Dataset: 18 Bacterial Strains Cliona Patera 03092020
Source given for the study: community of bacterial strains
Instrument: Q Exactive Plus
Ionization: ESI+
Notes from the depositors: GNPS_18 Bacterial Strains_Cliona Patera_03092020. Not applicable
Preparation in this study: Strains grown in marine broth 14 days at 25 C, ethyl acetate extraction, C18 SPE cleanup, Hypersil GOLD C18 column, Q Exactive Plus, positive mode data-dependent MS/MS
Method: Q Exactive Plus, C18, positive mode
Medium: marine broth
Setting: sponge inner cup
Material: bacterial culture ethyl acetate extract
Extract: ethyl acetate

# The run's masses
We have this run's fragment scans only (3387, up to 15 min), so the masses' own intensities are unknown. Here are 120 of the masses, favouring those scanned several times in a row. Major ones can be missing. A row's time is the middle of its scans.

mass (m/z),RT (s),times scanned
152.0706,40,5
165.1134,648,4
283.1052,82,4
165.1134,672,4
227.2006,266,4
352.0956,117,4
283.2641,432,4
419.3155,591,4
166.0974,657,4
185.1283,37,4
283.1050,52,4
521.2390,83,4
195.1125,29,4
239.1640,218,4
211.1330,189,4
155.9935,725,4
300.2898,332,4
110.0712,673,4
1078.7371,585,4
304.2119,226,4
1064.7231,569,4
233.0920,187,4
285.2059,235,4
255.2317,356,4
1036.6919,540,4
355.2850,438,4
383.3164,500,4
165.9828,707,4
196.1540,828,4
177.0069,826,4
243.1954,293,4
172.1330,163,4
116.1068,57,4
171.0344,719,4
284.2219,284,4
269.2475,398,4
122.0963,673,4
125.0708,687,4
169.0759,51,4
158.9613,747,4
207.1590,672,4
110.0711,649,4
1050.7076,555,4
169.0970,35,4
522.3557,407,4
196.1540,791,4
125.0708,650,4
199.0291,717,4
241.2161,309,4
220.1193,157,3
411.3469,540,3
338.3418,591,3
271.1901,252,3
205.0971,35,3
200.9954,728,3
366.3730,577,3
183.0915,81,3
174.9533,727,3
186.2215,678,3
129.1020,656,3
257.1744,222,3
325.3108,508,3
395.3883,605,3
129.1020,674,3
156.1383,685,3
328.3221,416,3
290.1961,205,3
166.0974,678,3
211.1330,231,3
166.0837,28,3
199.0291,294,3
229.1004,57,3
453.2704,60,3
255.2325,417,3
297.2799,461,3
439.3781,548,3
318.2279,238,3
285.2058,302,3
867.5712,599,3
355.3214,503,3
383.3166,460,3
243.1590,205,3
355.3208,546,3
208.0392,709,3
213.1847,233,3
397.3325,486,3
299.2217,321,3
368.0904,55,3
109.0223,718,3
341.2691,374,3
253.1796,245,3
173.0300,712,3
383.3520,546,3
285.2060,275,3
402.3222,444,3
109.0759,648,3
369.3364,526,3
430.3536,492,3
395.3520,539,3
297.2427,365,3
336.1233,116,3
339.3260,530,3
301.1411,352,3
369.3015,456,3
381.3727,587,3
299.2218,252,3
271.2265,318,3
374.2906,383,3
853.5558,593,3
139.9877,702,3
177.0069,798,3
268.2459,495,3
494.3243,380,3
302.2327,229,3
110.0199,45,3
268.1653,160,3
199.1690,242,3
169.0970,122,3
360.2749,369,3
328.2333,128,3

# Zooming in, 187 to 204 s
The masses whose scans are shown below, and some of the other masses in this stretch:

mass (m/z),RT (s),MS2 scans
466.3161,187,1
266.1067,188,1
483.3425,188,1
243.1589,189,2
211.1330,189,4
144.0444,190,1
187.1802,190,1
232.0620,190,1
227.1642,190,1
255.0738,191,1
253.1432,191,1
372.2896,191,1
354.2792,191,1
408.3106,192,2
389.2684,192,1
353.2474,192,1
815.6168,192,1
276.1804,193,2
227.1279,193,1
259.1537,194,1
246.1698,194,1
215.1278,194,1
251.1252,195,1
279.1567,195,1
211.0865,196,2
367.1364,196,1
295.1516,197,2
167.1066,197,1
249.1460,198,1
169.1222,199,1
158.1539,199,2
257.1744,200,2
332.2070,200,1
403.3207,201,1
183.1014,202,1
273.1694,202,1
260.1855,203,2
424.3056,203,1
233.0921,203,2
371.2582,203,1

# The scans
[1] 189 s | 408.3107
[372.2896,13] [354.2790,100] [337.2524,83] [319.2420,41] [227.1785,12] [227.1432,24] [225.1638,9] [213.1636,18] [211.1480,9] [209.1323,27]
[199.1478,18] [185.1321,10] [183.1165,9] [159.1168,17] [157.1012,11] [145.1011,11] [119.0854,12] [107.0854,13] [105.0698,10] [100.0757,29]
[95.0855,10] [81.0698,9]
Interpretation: Level 3: related to the [M+H]+ ion of glycocholic acid, CC(CCC(O)=NCC(=O)O)C1CCC2C3C(O)CC4CC(O)CCC4(C)C3CC(O)C12C, with -C2H2O2 (-58.0055 Da). So [M+H]+ of C24H41NO4. The link is tentative.
Peaks:
81.0698 = C6H9+
100.0757 = C5H10NO+
107.0854 = C8H11+
119.0854 = C9H11+
145.1011 = C11H13+
157.1012 = C12H13+
159.1168 = C12H15+
183.1165 = C14H15+
185.1321 = C14H17+
199.1478 = C15H19+
209.1323 = C16H17+
211.1480 = C16H19+
213.1636 = C16H21+
319.2420 = C24H31+
337.2524 = C24H33O+
354.2790 = C24H36NO+
372.2896 = C24H38NO2+

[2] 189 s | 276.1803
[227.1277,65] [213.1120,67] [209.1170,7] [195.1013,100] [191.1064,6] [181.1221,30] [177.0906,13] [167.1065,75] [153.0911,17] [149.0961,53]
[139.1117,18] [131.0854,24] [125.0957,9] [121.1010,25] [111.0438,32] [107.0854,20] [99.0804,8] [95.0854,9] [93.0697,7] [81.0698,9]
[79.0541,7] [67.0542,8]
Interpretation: C13H26NO5+; most likely C13H22O5 as [M+NH4]+. No structure assigned. Confidence 0.97.
Peaks:
67.0542 = C5H7+
79.0541 = C6H7+
81.0698 = C6H9+
93.0697 = C7H9+
95.0854 = C7H11+
99.0804 = C6H11O+
107.0854 = C8H11+
111.0438 = C6H7O2+
121.1010 = C9H13+
125.0957 = C8H13O+
131.0854 = C10H11+
139.1117 = C9H15O+
149.0961 = C10H13O+
167.1065 = C10H15O2+
177.0906 = C11H13O2+
181.1221 = C11H17O2+
191.1064 = C12H15O2+
195.1013 = C11H15O3+
209.1170 = C12H17O3+
213.1120 = C11H17O4+
227.1277 = C12H19O4+
Possible structures for C13H22O5 [M+NH4]+ (probability):
dimethyl 4-oxoundecanedioate, COC(=O)CCCCCCC(=O)CCC(=O)OC (43%)
dimethyl 6-oxoundecanedioate, COC(=O)CCCCC(=O)CCCCC(=O)OC (9%)
dimethyl 5-oxoundecanedioate, COC(=O)CCCCCC(=O)CCCC(=O)OC (6%)
dimethyl 2-(4-oxobutyl)heptanedioate, COC(=O)CCCCC(CCCC=O)C(=O)OC (6%)
other (36%)

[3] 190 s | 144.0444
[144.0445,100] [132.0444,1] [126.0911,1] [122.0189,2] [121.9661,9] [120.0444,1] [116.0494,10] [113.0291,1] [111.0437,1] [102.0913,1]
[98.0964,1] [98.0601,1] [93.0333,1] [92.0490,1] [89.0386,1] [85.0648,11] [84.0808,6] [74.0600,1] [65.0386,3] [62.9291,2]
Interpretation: Ion formula C9H6NO+; adduct and structure open.

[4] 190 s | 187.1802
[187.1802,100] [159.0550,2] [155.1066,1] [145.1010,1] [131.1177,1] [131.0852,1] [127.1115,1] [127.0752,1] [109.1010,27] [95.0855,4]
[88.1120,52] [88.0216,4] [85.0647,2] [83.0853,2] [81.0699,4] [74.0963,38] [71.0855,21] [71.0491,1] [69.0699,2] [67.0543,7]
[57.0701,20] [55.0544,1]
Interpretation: C10H23N2O+; most likely C10H22N2O as [M+H]+. No structure assigned. Confidence 0.97.
Peaks:
57.0701 = C4H9+
67.0543 = C5H7+
71.0855 = C5H11+
74.0963 = C4H12N+
81.0699 = C6H9+
88.1120 = C5H14N+
95.0855 = C7H11+
109.1010 = C8H13+
187.1802 = precursor

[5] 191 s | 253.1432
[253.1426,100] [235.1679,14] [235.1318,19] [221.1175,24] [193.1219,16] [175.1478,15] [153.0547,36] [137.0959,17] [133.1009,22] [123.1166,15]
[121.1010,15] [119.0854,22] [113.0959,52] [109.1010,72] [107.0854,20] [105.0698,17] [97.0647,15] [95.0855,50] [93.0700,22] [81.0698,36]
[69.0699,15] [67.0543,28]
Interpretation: Ion formula C14H21O4+; adduct and structure open. Confidence 0.97.
Peaks:
67.0543 = C5H7+
69.0699 = C5H9+
81.0698 = C6H9+
93.0700 = C7H9+
95.0855 = C7H11+
97.0647 = C6H9O+
105.0698 = C8H9+
107.0854 = C8H11+
109.1010 = C8H13+
113.0959 = C7H13O+
119.0854 = C9H11+
121.1010 = C9H13+
123.1166 = C9H15+
133.1009 = C10H13+
137.0959 = C9H13O+
153.0547 = C8H9O3+
175.1478 = C13H19+
193.1219 = C12H17O2+
221.1175 = C13H17O3+
253.1426 = precursor

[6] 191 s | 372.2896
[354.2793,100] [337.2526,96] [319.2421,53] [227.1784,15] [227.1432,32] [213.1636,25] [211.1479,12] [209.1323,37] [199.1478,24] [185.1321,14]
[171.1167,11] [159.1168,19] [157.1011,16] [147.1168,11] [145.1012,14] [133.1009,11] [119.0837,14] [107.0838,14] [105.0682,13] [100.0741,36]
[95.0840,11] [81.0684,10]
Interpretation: Elutes with scan 1, and together they fit one molecule, C24H41NO4, as [M+H]+ there and [M+H-2H2O]+ here. So this ion is probably C24H38NO2+.
Peaks:
133.1009 = C10H13+
145.1012 = C11H13+
147.1168 = C11H15+
157.1011 = C12H13+
159.1168 = C12H15+
171.1167 = C13H15+
185.1321 = C14H17+
199.1478 = C15H19+
211.1479 = C16H19+
213.1636 = C16H21+
227.1432 = C16H19O+
319.2421 = C24H31+
337.2526 = C24H33O+
354.2793 = C24H36NO+

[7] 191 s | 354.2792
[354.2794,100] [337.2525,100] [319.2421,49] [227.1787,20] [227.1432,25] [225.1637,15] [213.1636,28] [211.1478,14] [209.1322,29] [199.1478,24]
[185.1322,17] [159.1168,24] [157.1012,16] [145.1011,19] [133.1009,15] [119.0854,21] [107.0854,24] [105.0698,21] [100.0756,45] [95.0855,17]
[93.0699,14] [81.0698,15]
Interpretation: Ion formula C24H36NO+; adduct and structure open. Confidence 0.92.
Peaks:
81.0698 = C6H9+
93.0699 = C7H9+
95.0855 = C7H11+
100.0756 = C5H10NO+
105.0698 = C8H9+
107.0854 = C8H11+
119.0854 = C9H11+
133.1009 = C10H13+
145.1011 = C11H13+
157.1012 = C12H13+
159.1168 = C12H15+
185.1322 = C14H17+
199.1478 = C15H19+
209.1322 = C16H17+
211.1478 = C16H19+
213.1636 = C16H21+
225.1637 = C17H21+
227.1432 = C16H19O+
227.1787 = C17H23+
319.2421 = C24H31+
337.2525 = C24H33O+
354.2794 = precursor

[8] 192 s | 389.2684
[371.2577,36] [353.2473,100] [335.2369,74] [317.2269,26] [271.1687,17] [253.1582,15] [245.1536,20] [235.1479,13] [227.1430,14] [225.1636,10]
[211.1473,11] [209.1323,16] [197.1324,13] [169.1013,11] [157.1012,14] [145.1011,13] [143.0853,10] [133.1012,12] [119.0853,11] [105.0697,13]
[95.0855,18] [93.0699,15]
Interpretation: Ion formula C24H37O4+; adduct and structure open. Confidence 1.00.
Peaks:
93.0699 = C7H9+
95.0855 = C7H11+
105.0697 = C8H9+
119.0853 = C9H11+
133.1012 = C10H13+
143.0853 = C11H11+
145.1011 = C11H13+
157.1012 = C12H13+
169.1013 = C13H13+
197.1324 = C15H17+
209.1323 = C16H17+
211.1473 = C16H19+
225.1636 = C17H21+
227.1430 = C16H19O+
245.1536 = C16H21O2+
271.1687 = C18H23O2+
317.2269 = C24H29+
335.2369 = C24H31O+
353.2473 = C24H33O2+
371.2577 = C24H35O3+

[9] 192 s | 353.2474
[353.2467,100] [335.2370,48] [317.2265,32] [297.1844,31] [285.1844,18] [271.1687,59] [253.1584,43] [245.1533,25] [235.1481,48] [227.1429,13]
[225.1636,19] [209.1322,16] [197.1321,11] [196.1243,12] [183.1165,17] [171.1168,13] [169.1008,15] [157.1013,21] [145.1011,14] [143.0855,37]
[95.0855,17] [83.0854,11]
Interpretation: Ion formula C24H33O2+; adduct and structure open. Confidence 0.99. Likely class: Steroids and steroid derivatives.
Peaks:
83.0854 = C6H11+
95.0855 = C7H11+
143.0855 = C11H11+
145.1011 = C11H13+
157.1013 = C12H13+
169.1008 = C13H13+
171.1168 = C13H15+
183.1165 = C14H15+
196.1243 = C15H16+•
197.1321 = C15H17+
209.1322 = C16H17+
225.1636 = C17H21+
227.1429 = C16H19O+
235.1481 = C18H19+
245.1533 = C16H21O2+
253.1584 = C18H21O+
271.1687 = C18H23O2+
285.1844 = C19H25O2+
297.1844 = C20H25O2+
317.2265 = C24H29+
335.2370 = C24H31O+
353.2467 = precursor

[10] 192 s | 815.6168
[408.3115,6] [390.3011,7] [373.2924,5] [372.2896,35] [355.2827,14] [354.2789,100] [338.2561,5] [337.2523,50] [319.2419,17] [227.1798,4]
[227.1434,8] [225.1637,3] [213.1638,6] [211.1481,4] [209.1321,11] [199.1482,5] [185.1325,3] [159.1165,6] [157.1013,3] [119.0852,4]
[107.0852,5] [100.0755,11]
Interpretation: Appears at about the same time as scan 1, and the two masses fit one molecule, C24H41NO4, as [M+H]+ there and [2M+H]+ here. That would make the ion C48H83N2O8+.
Peaks:
100.0755 = C5H10NO+
107.0852 = C8H11+
159.1165 = C12H15+
199.1482 = C15H19+
209.1321 = C16H17+
213.1638 = C16H21+
227.1434 = C16H19O+
227.1798 = C17H23+
319.2419 = C24H31+
337.2523 = C24H33O+
354.2789 = C24H36NO+
372.2896 = C24H38NO2+
390.3011 = C24H40NO3+
408.3115 = C24H42NO4+

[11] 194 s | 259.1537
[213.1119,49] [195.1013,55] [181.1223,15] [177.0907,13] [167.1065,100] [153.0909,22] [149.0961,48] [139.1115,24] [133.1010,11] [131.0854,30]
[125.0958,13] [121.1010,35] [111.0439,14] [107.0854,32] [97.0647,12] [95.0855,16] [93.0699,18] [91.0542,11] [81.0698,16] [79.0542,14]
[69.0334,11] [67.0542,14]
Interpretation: Comes out with scan 2, and together they fit one molecule, C13H22O5, as [M+NH4]+ there and [M+H]+ here. The ion is then C13H23O5+.
Peaks:
67.0542 = C5H7+
69.0334 = C4H5O+
79.0542 = C6H7+
81.0698 = C6H9+
91.0542 = C7H7+
93.0699 = C7H9+
95.0855 = C7H11+
97.0647 = C6H9O+
107.0854 = C8H11+
111.0439 = C6H7O2+
121.1010 = C9H13+
125.0958 = C8H13O+
131.0854 = C10H11+
133.1010 = C10H13+
139.1115 = C9H15O+
149.0961 = C10H13O+
153.0909 = C9H13O2+
167.1065 = C10H15O2+
177.0907 = C11H13O2+
181.1223 = C11H17O2+
195.1013 = C11H15O3+
213.1119 = C11H17O4+
Possible structures for C13H22O5 [M+H]+ (probability):
dimethyl 4-oxoundecanedioate, COC(=O)CCCCCCC(=O)CCC(=O)OC (14%)
other (86%)

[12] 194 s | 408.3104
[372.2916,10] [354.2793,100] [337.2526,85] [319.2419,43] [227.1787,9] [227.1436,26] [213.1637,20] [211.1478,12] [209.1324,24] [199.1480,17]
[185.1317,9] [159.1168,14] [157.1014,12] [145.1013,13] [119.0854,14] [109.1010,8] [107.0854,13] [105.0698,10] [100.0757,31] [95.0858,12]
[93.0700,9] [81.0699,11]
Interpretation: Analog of glycocholic acid (CC(CCC(O)=NCC(=O)O)C1CCC2C3C(O)CC4CC(O)CCC4(C)C3CC(O)C12C); mass difference -58.0055, -C2H2O2. Likely C24H41NO4, observed as [M+H]+. The link is tentative.
Peaks:
81.0699 = C6H9+
100.0757 = C5H10NO+
107.0854 = C8H11+
119.0854 = C9H11+
145.1013 = C11H13+
157.1014 = C12H13+
159.1168 = C12H15+
185.1317 = C14H17+
199.1480 = C15H19+
209.1324 = C16H17+
211.1478 = C16H19+
213.1637 = C16H21+
319.2419 = C24H31+
337.2526 = C24H33O+
354.2793 = C24H36NO+

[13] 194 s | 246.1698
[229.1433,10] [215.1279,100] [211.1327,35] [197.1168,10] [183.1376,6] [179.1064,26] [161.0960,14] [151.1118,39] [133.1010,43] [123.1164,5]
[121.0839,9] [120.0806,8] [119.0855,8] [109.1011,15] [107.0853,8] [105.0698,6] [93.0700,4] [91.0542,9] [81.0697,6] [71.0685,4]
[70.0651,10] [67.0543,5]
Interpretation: Ion formula C12H24NO4+; adduct and structure open. Confidence 1.00.
Peaks:
67.0543 = C5H7+
81.0697 = C6H9+
91.0542 = C7H7+
105.0698 = C8H9+
107.0853 = C8H11+
109.1011 = C8H13+
119.0855 = C9H11+
123.1164 = C9H15+
133.1010 = C10H13+
151.1118 = C10H15O+
161.0960 = C11H13O+
179.1064 = C11H15O2+
183.1376 = C11H19O2+
197.1168 = C11H17O3+
211.1327 = C12H19O3+
215.1279 = C11H19O4+
229.1433 = C12H21O4+

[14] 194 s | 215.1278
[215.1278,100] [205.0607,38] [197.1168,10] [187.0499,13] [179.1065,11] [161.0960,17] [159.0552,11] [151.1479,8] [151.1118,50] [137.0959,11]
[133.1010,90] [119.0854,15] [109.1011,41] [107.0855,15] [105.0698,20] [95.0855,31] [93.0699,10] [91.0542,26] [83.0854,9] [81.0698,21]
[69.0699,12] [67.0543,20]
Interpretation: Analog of FA 12:2;O2; mass difference -14.0157, -CH2. Ion C11H19O4+, neutral C11H18O4. The formula is firmer than the structure.
Peaks:
67.0543 = C5H7+
69.0699 = C5H9+
81.0698 = C6H9+
83.0854 = C6H11+
91.0542 = C7H7+
93.0699 = C7H9+
95.0855 = C7H11+
105.0698 = C8H9+
107.0855 = C8H11+
109.1011 = C8H13+
119.0854 = C9H11+
133.1010 = C10H13+
151.1118 = C10H15O+
161.0960 = C11H13O+
179.1065 = C11H15O2+
215.1278 = precursor

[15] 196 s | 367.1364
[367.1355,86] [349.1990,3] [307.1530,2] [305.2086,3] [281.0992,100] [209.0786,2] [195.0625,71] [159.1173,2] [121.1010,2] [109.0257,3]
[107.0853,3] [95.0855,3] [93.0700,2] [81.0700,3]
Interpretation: Ion formula C16H24NaO8+; adduct and structure open. Confidence 0.97.
Peaks:
195.0625 = C8H12NaO4+
281.0992 = C12H18NaO6+
367.1355 = precursor

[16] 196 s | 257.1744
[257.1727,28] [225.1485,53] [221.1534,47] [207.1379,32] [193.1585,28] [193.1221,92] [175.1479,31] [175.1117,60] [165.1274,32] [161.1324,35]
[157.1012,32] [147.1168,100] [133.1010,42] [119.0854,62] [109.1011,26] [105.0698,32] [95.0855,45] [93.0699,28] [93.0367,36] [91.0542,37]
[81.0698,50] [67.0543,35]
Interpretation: C14H25O4+; most likely C14H24O4 as [M+H]+. No structure assigned. Confidence 0.93.
Peaks:
67.0543 = C5H7+
81.0698 = C6H9+
91.0542 = C7H7+
93.0699 = C7H9+
95.0855 = C7H11+
105.0698 = C8H9+
109.1011 = C8H13+
119.0854 = C9H11+
133.1010 = C10H13+
147.1168 = C11H15+
157.1012 = C12H13+
161.1324 = C12H17+
165.1274 = C11H17O+
175.1117 = C12H15O+
175.1479 = C13H19+
193.1221 = C12H17O2+
193.1585 = C13H21O+
207.1379 = C13H19O2+
221.1534 = C14H21O2+
225.1485 = C13H21O3+
257.1727 = precursor
Possible structures for C14H24O4 [M+H]+ (probability):
dimethyl dodec-3-enedioate, COC(=O)CC=CCCCCCCCC(=O)OC (16%)
other (84%)

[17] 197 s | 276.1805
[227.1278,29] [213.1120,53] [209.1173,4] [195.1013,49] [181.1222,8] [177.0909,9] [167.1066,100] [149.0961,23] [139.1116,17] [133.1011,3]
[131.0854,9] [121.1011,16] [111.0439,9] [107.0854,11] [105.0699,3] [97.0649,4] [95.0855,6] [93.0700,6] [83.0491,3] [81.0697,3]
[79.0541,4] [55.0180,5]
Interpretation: C13H26NO5+; most likely C13H22O5 as [M+NH4]+. No structure assigned. Confidence 0.99.
Peaks:
55.0180 = C3H3O+
93.0700 = C7H9+
95.0855 = C7H11+
97.0649 = C6H9O+
107.0854 = C8H11+
111.0439 = C6H7O2+
121.1011 = C9H13+
131.0854 = C10H11+
139.1116 = C9H15O+
149.0961 = C10H13O+
167.1066 = C10H15O2+
177.0909 = C11H13O2+
181.1222 = C11H17O2+
195.1013 = C11H15O3+
209.1173 = C12H17O3+
213.1120 = C11H17O4+
227.1278 = C12H19O4+
Possible structures for C13H22O5 [M+NH4]+ (probability):
dimethyl 4-oxoundecanedioate, COC(=O)CCCCCCC(=O)CCC(=O)OC (43%)
dimethyl 6-oxoundecanedioate, COC(=O)CCCCC(=O)CCCCC(=O)OC (9%)
dimethyl 5-oxoundecanedioate, COC(=O)CCCCCC(=O)CCCC(=O)OC (6%)
dimethyl 2-(4-oxobutyl)heptanedioate, COC(=O)CCCCC(CCCC=O)C(=O)OC (6%)
other (36%)

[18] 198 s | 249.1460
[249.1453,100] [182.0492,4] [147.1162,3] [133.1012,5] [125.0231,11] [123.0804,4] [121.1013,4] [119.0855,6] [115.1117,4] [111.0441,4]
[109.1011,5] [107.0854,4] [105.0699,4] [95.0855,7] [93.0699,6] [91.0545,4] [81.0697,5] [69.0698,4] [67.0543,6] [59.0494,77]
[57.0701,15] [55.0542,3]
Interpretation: Ion formula C13H22NaO3+; adduct and structure open. This ion alone may not settle the call. Confidence 0.97.
Peaks:
55.0542 = C4H7+
57.0701 = C4H9+
59.0494 = C3H7O+
67.0543 = C5H7+
69.0698 = C5H9+
81.0697 = C6H9+
91.0545 = C7H7+
93.0699 = C7H9+
95.0855 = C7H11+
105.0699 = C8H9+
107.0854 = C8H11+
109.1011 = C8H13+
111.0441 = C6H7O2+
115.1117 = C7H15O+
119.0855 = C9H11+
121.1013 = C9H13+
123.0804 = C8H11O+
133.1012 = C10H13+
147.1162 = C11H15+
249.1453 = precursor

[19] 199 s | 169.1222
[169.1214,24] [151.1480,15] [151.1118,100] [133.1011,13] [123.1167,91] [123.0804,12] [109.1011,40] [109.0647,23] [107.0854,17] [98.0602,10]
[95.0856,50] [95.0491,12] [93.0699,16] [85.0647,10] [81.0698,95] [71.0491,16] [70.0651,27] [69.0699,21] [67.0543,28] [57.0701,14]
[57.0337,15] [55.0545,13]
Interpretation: The ion is best explained as C10H17O2+.
Peaks:
55.0545 = C4H7+
57.0337 = C3H5O+
57.0701 = C4H9+
67.0543 = C5H7+
69.0699 = C5H9+
71.0491 = C4H7O+
81.0698 = C6H9+
85.0647 = C5H9O+
93.0699 = C7H9+
95.0491 = C6H7O+
95.0856 = C7H11+
107.0854 = C8H11+
109.0647 = C7H9O+
109.1011 = C8H13+
123.0804 = C8H11O+
123.1167 = C9H15+
133.1011 = C10H13+
151.1118 = C10H15O+
169.1214 = precursor

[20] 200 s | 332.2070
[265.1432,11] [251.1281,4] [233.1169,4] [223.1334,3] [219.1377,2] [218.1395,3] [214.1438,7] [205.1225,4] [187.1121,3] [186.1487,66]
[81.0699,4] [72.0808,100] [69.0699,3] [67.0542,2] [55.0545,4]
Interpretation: Best ion formula, uncertain: C16H30NO6+. Confidence 0.53.
Peaks:
72.0808 = C4H10N+
186.1487 = C10H20NO2+
205.1225 = C13H17O2+
214.1438 = C11H20NO3+
233.1169 = C14H17O3+
265.1432 = C15H21O4+
Possible structures for C16H29NO6 [M+H]+ (probability):
CN(C)CCOC1C(C2COC(C)(C)O2)OC2OC(C)(C)OC21 (32%)
other (68%)

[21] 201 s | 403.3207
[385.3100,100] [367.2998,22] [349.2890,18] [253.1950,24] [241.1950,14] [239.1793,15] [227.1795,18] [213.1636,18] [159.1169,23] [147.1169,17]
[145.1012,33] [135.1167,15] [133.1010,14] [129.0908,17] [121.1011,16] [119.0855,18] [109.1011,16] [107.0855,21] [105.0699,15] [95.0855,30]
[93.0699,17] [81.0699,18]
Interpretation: Ion formula C26H43O3+; adduct and structure open. Confidence 1.00.
Peaks:
81.0699 = C6H9+
93.0699 = C7H9+
95.0855 = C7H11+
105.0699 = C8H9+
107.0855 = C8H11+
109.1011 = C8H13+
119.0855 = C9H11+
121.1011 = C9H13+
129.0908 = C7H13O2+
133.1010 = C10H13+
135.1167 = C10H15+
145.1012 = C11H13+
147.1169 = C11H15+
159.1169 = C12H15+
213.1636 = C16H21+
227.1795 = C17H23+
241.1950 = C18H25+
349.2890 = C26H37+
367.2998 = C26H39O+
385.3100 = C26H41O2+

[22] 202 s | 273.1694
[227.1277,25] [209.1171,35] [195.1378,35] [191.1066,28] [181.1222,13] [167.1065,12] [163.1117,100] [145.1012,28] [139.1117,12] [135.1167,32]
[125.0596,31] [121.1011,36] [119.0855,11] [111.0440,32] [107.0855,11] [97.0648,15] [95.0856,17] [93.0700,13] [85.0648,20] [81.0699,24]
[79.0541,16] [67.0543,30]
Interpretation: C14H25O5+; most likely C14H24O5 as [M+H]+. No structure assigned. Confidence 0.94.
Peaks:
67.0543 = C5H7+
79.0541 = C6H7+
81.0699 = C6H9+
85.0648 = C5H9O+
93.0700 = C7H9+
95.0856 = C7H11+
97.0648 = C6H9O+
107.0855 = C8H11+
111.0440 = C6H7O2+
119.0855 = C9H11+
121.1011 = C9H13+
125.0596 = C7H9O2+
135.1167 = C10H15+
139.1117 = C9H15O+
145.1012 = C11H13+
163.1117 = C11H15O+
167.1065 = C10H15O2+
181.1222 = C11H17O2+
191.1066 = C12H15O2+
195.1378 = C12H19O2+
209.1171 = C12H17O3+
227.1277 = C12H19O4+

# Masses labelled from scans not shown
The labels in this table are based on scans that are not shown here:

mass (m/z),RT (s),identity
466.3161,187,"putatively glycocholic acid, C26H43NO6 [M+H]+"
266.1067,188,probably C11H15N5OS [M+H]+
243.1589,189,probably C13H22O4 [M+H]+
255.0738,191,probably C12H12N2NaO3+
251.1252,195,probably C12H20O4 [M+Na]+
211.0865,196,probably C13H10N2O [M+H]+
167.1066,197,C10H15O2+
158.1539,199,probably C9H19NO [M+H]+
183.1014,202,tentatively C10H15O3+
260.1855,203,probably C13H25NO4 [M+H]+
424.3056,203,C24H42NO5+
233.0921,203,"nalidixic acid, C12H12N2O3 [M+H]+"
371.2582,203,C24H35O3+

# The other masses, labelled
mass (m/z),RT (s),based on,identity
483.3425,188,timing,probably [M+NH4]+ of the molecule that gives 466.3161 (putatively glycocholic acid)
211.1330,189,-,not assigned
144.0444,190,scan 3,probably C9H6NO+
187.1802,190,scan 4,probably C10H22N2O [M+H]+
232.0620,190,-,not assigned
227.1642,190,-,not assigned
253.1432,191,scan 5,C14H21O4+
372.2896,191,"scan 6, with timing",probably [M+H-2H2O]+ of the molecule that gives 408.3106 (C24H41NO4)
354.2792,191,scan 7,C24H36NO+
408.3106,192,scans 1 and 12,probably C24H41NO4 [M+H]+
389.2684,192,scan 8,C24H37O4+
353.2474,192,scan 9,C24H33O2+
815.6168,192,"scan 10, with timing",probably [2M+H]+ of the molecule that gives 408.3106 (C24H41NO4)
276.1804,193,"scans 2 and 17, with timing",probably [M+NH4]+ of the molecule that gives 259.1537 (C13H22O5)
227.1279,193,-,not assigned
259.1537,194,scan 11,probably C13H22O5 [M+H]+
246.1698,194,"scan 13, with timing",probably [M+NH4]+ of the molecule that gives 251.1252 (C12H20O4)
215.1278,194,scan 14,C11H19O4+
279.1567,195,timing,probably [M+Na]+ of the molecule that gives 257.1744 (C14H24O4)
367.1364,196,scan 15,C16H24NaO8+
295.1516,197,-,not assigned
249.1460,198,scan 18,probably C13H22NaO3+
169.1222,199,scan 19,C10H17O2+
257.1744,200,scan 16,probably C14H24O4 [M+H]+
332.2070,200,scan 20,tentatively C16H30NO6+
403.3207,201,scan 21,C26H43O3+
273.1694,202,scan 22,probably C14H24O5 [M+H]+

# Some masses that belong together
- At 187 s, 2 masses probably come from one molecule, putatively glycocholic acid (C26H43NO6): 466.3161 [M+H]+ and 483.3425 [M+NH4]+.
- At 192 s, 3 masses probably come from one molecule, C24H41NO4: 408.3106 [M+H]+, 372.2896 [M+H-2H2O]+ and 815.6168 [2M+H]+.
- At 194 s, 2 masses probably come from one molecule, C13H22O5: 259.1537 [M+H]+ and 276.1804 [M+NH4]+.
- At 195 s, 2 masses probably come from one molecule, C12H20O4: 251.1252 [M+Na]+ and 246.1698 [M+NH4]+.
- At 200 s, 2 masses probably come from one molecule, C14H24O4: 257.1744 [M+H]+ and 279.1567 [M+Na]+.